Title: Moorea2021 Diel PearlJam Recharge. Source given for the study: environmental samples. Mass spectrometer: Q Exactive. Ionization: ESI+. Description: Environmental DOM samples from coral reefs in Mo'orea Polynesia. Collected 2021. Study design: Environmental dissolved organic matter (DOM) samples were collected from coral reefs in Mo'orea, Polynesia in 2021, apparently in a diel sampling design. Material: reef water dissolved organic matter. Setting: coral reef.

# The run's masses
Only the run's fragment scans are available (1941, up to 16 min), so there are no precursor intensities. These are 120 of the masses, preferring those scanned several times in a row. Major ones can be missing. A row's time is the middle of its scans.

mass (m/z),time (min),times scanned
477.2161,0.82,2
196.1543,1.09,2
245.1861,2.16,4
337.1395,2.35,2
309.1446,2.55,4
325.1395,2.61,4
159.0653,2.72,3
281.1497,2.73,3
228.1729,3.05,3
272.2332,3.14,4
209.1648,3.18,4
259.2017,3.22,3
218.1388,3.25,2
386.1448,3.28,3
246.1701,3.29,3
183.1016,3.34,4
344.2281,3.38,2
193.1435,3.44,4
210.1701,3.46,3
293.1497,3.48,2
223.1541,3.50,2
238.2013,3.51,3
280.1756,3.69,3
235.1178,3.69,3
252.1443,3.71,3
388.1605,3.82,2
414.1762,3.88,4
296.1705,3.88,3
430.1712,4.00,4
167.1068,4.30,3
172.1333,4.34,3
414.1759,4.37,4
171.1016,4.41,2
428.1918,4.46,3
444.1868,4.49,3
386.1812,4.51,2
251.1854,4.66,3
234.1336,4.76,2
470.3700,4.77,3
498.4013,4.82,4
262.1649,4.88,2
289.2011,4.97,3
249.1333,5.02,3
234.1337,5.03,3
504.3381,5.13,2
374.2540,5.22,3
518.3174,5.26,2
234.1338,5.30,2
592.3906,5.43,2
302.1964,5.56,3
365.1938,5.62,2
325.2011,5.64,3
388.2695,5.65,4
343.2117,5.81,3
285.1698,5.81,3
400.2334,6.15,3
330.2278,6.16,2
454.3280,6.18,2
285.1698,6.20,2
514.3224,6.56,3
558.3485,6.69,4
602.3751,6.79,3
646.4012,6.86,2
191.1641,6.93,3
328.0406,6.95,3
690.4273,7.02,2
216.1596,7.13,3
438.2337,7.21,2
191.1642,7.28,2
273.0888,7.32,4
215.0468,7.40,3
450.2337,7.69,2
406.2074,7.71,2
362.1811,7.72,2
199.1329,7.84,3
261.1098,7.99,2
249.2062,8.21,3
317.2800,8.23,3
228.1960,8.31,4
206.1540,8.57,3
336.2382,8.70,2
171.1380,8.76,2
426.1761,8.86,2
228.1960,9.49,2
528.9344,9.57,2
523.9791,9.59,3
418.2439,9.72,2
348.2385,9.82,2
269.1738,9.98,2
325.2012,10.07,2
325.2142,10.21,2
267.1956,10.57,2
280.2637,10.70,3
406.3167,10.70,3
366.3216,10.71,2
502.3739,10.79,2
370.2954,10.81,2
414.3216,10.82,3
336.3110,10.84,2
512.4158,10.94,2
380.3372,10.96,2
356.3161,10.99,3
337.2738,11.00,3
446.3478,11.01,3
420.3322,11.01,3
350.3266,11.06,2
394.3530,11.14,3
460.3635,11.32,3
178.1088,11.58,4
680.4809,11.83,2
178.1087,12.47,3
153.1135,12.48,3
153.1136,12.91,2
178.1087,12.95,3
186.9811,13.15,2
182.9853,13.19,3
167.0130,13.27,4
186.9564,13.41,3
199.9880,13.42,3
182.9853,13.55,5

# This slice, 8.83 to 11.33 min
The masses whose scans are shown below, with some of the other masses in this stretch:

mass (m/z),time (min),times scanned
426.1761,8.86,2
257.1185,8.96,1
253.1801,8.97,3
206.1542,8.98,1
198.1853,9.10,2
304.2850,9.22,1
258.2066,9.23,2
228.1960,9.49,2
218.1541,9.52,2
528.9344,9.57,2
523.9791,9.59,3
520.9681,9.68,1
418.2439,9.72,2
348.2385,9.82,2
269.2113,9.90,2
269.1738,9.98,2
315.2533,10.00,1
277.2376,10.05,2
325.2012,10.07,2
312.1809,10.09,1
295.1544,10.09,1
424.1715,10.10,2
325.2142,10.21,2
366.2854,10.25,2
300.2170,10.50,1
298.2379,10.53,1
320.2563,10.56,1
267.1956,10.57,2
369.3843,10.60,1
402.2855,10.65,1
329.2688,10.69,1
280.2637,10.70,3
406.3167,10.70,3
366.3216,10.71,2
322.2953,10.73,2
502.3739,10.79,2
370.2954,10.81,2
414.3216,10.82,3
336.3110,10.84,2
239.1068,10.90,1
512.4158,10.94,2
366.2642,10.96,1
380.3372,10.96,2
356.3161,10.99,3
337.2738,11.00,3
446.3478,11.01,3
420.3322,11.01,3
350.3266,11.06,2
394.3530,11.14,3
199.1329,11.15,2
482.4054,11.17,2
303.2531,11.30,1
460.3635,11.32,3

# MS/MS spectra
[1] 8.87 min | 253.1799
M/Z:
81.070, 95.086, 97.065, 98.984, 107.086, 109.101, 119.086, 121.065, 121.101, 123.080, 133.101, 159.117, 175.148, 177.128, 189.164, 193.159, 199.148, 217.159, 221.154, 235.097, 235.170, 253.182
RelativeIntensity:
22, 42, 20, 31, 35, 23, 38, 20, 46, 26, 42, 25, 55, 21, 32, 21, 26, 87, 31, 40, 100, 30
Composition C15H25O3+; not identified further. Estimated probability 1.00.
Peaks: 81.070 C6H9+ | 95.086 C7H11+ | 97.065 C6H9O+ | 107.086 C8H11+ | 109.101 C8H13+ | 119.086 C9H11+ | 121.065 C8H9O+ | 121.101 C9H13+ | 123.080 C8H11O+ | 133.101 C10H13+ | 159.117 C12H15+ | 175.148 C13H19+ | 177.128 C12H17O+ | 189.164 C14H21+ | 193.159 C13H21O+ | 199.148 C15H19+ | 217.159 C15H21O+ | 221.154 C14H21O2+ | 235.170 C15H23O2+ | 253.182 C15H25O3+ precursor

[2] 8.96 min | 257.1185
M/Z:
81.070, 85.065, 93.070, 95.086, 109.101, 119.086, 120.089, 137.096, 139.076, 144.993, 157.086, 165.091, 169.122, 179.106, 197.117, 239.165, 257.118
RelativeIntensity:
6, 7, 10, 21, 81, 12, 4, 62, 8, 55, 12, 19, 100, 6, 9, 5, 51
Tentative composition C11H22NaO3S+. Estimated probability 0.59.
Peaks: 81.070 C6H9+ | 85.065 C5H9O+ | 93.070 C7H9+ | 95.086 C7H11+ | 109.101 C8H13+ | 119.086 C9H11+ | 137.096 C9H13O+ | 139.076 C8H11O2+ | 144.993 C3H6NaO3S+ | 157.086 C8H13O3+ | 169.122 C10H17O2+ | 257.118 C11H22NaO3S+ precursor

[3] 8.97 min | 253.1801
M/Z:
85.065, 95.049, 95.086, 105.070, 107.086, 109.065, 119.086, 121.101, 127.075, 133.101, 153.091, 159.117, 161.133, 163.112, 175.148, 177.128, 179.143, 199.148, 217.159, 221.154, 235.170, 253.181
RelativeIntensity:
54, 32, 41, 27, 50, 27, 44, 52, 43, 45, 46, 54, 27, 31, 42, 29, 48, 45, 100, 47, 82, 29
Composition C15H25O3+; not identified further. Estimated probability 1.00.
Peaks: 85.065 C5H9O+ | 95.049 C6H7O+ | 95.086 C7H11+ | 105.070 C8H9+ | 107.086 C8H11+ | 109.065 C7H9O+ | 119.086 C9H11+ | 121.101 C9H13+ | 127.075 C7H11O2+ | 133.101 C10H13+ | 153.091 C9H13O2+ | 159.117 C12H15+ | 161.133 C12H17+ | 163.112 C11H15O+ | 175.148 C13H19+ | 177.128 C12H17O+ | 179.143 C12H19O+ | 199.148 C15H19+ | 217.159 C15H21O+ | 221.154 C14H21O2+ | 235.170 C15H23O2+ | 253.181 C15H25O3+ precursor

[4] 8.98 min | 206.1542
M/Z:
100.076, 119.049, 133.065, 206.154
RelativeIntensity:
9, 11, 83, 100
Likely formula C13H19NO ([M+H]+, ion C13H20NO+). Estimated probability 0.99. Likely class: Benzene and substituted derivatives.
Peaks: 100.076 C5H10NO+ | 119.049 C8H7O+ | 133.065 C9H9O+ | 206.154 C13H20NO+ precursor

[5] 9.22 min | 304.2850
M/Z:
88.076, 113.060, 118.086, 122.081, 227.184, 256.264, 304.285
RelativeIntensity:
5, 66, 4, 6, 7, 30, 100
Composition C17H38NO3+; not identified further. Estimated probability 0.99. Likely class: Organonitrogen compounds.
Peaks: 88.076 C4H10NO+ | 113.060 C6H9O2+ | 118.086 C5H12NO2+ | 122.081 C4H12NO3+ | 256.264 C16H34NO+ | 304.285 C17H38NO3+ precursor

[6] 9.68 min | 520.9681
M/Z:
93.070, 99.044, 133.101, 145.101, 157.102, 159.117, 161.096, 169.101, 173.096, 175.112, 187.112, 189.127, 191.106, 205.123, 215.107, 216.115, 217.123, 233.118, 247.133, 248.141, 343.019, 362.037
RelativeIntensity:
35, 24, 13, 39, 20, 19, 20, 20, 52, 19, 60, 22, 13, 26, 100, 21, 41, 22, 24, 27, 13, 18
By mass alone: 169.101 C13H13+, 159.117 C12H15+, 157.102 C12H13+, 145.101 C11H13+, 133.101 C10H13+, 99.044 C5H7O2+, 93.070 C7H9+. No formula scored well. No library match.

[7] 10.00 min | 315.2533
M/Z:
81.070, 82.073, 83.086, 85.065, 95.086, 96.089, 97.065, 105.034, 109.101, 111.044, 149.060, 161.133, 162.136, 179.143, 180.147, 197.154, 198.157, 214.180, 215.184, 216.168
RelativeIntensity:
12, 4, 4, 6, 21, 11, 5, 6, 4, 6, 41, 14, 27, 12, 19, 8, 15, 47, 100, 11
Tentative composition C18H35O4+. Some main peaks are unassigned, so the spectrum may be mixed.

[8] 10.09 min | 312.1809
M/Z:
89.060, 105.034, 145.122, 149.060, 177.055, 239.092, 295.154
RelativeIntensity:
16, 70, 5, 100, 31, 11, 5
Composition C16H26NO5+; not identified further. Estimated probability 1.00.
Peaks: 89.060 C4H9O2+ | 105.034 C7H5O+ | 145.122 C8H17O2+ | 149.060 C9H9O2+ | 239.092 C12H15O5+ | 295.154 C16H23O5+

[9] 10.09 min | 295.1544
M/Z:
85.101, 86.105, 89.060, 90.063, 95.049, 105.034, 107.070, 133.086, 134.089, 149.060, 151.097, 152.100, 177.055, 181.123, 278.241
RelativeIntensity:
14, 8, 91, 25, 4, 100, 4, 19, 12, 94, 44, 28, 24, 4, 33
[M+H]+ of C16H22O5; a weak lead is 2-(2-butoxyethoxy)ethyl 2-oxo-2-phenylacetate, CCCCOCCOCCOC(=O)C(=O)c1ccccc1 or something close to it. Estimated probability 0.51.
Peaks: 85.101 C6H13+ | 89.060 C4H9O2+ | 95.049 C6H7O+ | 105.034 C7H5O+ | 107.070 C4H11O3+ | 133.086 C6H13O3+ | 149.060 C9H9O2+ | 151.097 C6H15O4+ | 177.055 C10H9O3+ | 181.123 C11H17O2+
Structure candidates for C16H22O5 [M+H]+, most likely first: 2-(2-butoxyethoxy)ethyl 2-oxo-2-phenylacetate, CCCCOCCOCCOC(=O)C(=O)c1ccccc1 (0.35) | other (0.65)

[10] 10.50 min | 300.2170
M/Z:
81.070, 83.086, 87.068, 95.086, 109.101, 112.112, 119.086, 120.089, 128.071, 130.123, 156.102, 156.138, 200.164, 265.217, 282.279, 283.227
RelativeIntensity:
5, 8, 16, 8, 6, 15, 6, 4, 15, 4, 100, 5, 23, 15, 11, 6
Likely formula C16H29NO4 ([M+H]+, ion C16H30NO4+). Estimated probability 0.82.
Peaks: 81.070 C6H9+ | 83.086 C6H11+ | 95.086 C7H11+ | 109.101 C8H13+ | 112.112 C7H14N+ | 119.086 C9H11+ | 128.071 C6H10NO2+ | 130.123 C7H16NO+ | 156.102 C8H14NO2+ | 156.138 C9H18NO+ | 200.164 C11H22NO2+
Structure candidates for C16H29NO4 [M+H]+, most likely first: CCCC(=O)OCCC1CCCCN1C(=O)OC(C)CC (in silico) (0.11) | other (0.89)

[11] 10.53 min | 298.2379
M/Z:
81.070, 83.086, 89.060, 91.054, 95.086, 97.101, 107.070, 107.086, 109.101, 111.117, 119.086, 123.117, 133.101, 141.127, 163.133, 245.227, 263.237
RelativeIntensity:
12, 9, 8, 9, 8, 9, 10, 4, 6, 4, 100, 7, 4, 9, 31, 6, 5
Likely formula C17H28O3 ([M+NH4]+, ion C17H32NO3+). Estimated probability 0.89.
Peaks: 81.070 C6H9+ | 83.086 C6H11+ | 91.054 C7H7+ | 95.086 C7H11+ | 97.101 C7H13+ | 107.070 C4H11O3+ | 107.086 C8H11+ | 109.101 C8H13+ | 111.117 C8H15+ | 119.086 C9H11+ | 123.117 C9H15+ | 133.101 C10H13+ | 141.127 C9H17O+ | 163.133 C8H19O3+
Structure candidates for C17H28O3 [M+NH4]+, most likely first: CCCCOCCOCCOC(C)(C)c1ccccc1 (in silico) (0.14) | other (0.86)

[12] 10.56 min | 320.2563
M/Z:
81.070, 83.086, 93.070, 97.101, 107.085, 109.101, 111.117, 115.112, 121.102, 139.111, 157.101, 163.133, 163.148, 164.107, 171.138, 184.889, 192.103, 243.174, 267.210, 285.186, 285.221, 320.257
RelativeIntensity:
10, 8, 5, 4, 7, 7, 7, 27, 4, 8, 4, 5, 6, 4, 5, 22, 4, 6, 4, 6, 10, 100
Composition C18H35NNaO2+; not identified further. This ion alone may not settle the call. Estimated probability 0.98.
Peaks: 81.070 C6H9+ | 83.086 C6H11+ | 93.070 C7H9+ | 97.101 C7H13+ | 107.085 C8H11+ | 109.101 C8H13+ | 111.117 C8H15+ | 115.112 C7H15O+ | 121.102 C9H13+ | 139.111 C9H15O+ | 163.148 C12H19+ | 171.138 C10H19O2+ | 320.257 C18H35NNaO2+ precursor

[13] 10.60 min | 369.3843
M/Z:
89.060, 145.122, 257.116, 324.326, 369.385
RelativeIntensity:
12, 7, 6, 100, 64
Likely formula C23H48N2O ([M+H]+, ion C23H49N2O+). Estimated probability 0.98. Likely class: Fatty Acyls.
Peaks: 324.326 C21H42NO+ | 369.385 C23H49N2O+ precursor
Structure candidates for C23H48N2O [M+H]+, most likely first: Stearamidopropyl dimethylamine, CCCCCCCCCCCCCCCCCC(=O)NCCCN(C)C (0.38) | N-[3-(dimethylamino)propyl]-16-methylheptadecanamide, CC(C)CCCCCCCCCCCCCCC(=O)NCCCN(C)C (0.04) | other (0.58)

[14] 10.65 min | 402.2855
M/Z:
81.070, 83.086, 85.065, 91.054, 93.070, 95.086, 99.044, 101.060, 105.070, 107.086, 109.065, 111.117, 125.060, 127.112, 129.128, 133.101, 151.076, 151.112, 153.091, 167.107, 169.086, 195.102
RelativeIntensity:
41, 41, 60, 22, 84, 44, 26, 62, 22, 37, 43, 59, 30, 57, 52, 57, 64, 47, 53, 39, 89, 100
Likely formula C21H36O6 ([M+NH4]+, ion C21H40NO6+). Estimated probability 0.94.
Peaks: 81.070 C6H9+ | 83.086 C6H11+ | 85.065 C5H9O+ | 91.054 C7H7+ | 93.070 C7H9+ | 95.086 C7H11+ | 99.044 C5H7O2+ | 101.060 C5H9O2+ | 105.070 C8H9+ | 107.086 C8H11+ | 109.065 C7H9O+ | 111.117 C8H15+ | 125.060 C7H9O2+ | 127.112 C8H15O+ | 129.128 C8H17O+ | 133.101 C10H13+ | 151.076 C9H11O2+ | 151.112 C10H15O+ | 153.091 C9H13O2+ | 167.107 C10H15O2+ | 169.086 C9H13O3+ | 195.102 C11H15O3+

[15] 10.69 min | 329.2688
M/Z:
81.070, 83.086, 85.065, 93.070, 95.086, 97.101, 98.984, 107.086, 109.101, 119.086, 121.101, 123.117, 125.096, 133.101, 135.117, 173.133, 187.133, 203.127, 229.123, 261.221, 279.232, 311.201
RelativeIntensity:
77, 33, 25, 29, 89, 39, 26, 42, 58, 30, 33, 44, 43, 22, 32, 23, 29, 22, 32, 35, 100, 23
Tentatively the lipid FA 18:1;O2 methyl ester (C19H36O4, [M+H]+). Estimated probability 0.65.
Peaks: 81.070 C6H9+ | 83.086 C6H11+ | 85.065 C5H9O+ | 93.070 C7H9+ | 95.086 C7H11+ | 97.101 C7H13+ | 107.086 C8H11+ | 109.101 C8H13+ | 119.086 C9H11+ | 121.101 C9H13+ | 123.117 C9H15+ | 125.096 C8H13O+ | 133.101 C10H13+ | 135.117 C10H15+ | 173.133 C13H17+ | 187.133 C10H19O3+ | 203.127 C10H19O4+ | 261.221 C18H29O+ | 279.232 C18H31O2+

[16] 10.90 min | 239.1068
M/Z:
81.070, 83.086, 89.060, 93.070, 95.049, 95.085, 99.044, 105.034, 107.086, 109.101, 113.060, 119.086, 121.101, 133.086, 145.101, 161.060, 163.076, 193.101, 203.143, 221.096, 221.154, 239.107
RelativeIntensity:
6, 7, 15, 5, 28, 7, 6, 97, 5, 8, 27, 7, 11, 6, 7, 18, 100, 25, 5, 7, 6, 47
Composition C16H15O2+; not identified further. Estimated probability 1.00.
Peaks: 81.070 C6H9+ | 93.070 C7H9+ | 95.049 C6H7O+ | 99.044 C5H7O2+ | 105.034 C7H5O+ | 107.086 C8H11+ | 113.060 C6H9O2+ | 119.086 C9H11+ | 161.060 C10H9O2+ | 163.076 C10H11O2+ | 193.101 C15H13+ | 221.096 C16H13O+ | 239.107 C16H15O2+ precursor

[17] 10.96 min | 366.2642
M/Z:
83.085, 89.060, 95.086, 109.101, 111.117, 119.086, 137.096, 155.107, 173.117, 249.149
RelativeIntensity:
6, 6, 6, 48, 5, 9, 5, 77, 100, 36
Tentative composition C21H36NO4+. Estimated probability 0.83.
Peaks: 83.085 C6H11+ | 95.086 C7H11+ | 109.101 C8H13+ | 111.117 C8H15+ | 119.086 C9H11+ | 137.096 C9H13O+ | 155.107 C9H15O2+ | 173.117 C9H17O3+ | 249.149 C15H21O3+

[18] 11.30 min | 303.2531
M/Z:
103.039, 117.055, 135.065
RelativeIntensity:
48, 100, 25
Likely formula C17H34O4 ([M+H]+, ion C17H35O4+). Estimated probability 0.98.
Peaks: 103.039 C4H7O3+ | 117.055 C5H9O3+ | 135.065 C5H11O4+

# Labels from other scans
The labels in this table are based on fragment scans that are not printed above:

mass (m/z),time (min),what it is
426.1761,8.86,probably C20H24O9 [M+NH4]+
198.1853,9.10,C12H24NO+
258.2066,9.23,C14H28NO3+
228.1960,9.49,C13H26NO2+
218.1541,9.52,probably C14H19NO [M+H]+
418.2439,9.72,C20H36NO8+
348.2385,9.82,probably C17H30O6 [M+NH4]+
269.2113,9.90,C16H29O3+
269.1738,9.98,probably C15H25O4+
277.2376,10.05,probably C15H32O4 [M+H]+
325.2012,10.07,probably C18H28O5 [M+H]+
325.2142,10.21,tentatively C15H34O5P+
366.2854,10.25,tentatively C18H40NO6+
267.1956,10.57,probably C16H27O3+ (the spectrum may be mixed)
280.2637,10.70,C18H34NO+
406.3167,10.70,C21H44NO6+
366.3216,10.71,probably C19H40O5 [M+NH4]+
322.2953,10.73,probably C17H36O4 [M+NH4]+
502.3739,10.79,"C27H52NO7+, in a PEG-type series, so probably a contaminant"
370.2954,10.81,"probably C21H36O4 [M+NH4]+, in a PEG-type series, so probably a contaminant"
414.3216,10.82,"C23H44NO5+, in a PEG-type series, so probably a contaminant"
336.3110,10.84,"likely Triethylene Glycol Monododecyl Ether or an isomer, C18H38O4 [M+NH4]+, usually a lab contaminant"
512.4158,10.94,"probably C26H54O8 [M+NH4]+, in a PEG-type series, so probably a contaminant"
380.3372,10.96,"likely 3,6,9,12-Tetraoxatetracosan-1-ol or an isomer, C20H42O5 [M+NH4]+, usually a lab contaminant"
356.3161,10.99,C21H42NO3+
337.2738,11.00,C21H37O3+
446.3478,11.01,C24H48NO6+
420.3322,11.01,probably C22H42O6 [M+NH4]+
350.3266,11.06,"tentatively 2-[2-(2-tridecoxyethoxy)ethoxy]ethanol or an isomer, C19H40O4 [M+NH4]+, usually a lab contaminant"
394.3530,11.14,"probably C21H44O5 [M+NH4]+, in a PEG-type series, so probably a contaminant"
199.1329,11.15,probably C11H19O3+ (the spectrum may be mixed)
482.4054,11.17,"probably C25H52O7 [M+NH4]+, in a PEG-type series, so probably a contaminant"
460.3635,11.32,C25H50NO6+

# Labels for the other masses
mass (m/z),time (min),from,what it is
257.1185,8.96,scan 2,tentatively C11H22NaO3S+
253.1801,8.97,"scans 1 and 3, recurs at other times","C15H25O3+ (perhaps background, or a peak's tail)"
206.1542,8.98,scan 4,probably C13H19NO [M+H]+
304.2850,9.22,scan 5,C17H38NO3+
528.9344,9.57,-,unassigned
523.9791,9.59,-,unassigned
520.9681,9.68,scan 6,unassigned
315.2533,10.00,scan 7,tentatively C18H35O4+ (the spectrum may be mixed)
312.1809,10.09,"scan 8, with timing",probably [M+NH4]+ of the molecule that gives 295.1544 (C16H22O5)
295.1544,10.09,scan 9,"tentatively 2-(2-butoxyethoxy)ethyl 2-oxo-2-phenylacetate or an isomer, C16H22O5 [M+H]+"
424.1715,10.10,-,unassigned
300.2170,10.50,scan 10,probably C16H29NO4 [M+H]+
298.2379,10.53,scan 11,probably C17H28O3 [M+NH4]+
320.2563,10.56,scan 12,probably C18H35NNaO2+
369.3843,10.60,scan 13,probably C23H48N2O [M+H]+
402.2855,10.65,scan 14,probably C21H36O6 [M+NH4]+
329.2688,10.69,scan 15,"tentatively FA 18:1;O2 methyl ester, C19H36O4 [M+H]+"
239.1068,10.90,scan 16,C16H15O2+
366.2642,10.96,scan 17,tentatively C21H36NO4+
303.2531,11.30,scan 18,probably C17H34O4 [M+H]+

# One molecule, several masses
- At 10.09 min, 2 masses probably come from one molecule, tentatively 2-(2-butoxyethoxy)ethyl 2-oxo-2-phenylacetate or an isomer (C16H22O5): 295.1544 [M+H]+ and 312.1809 [M+NH4]+.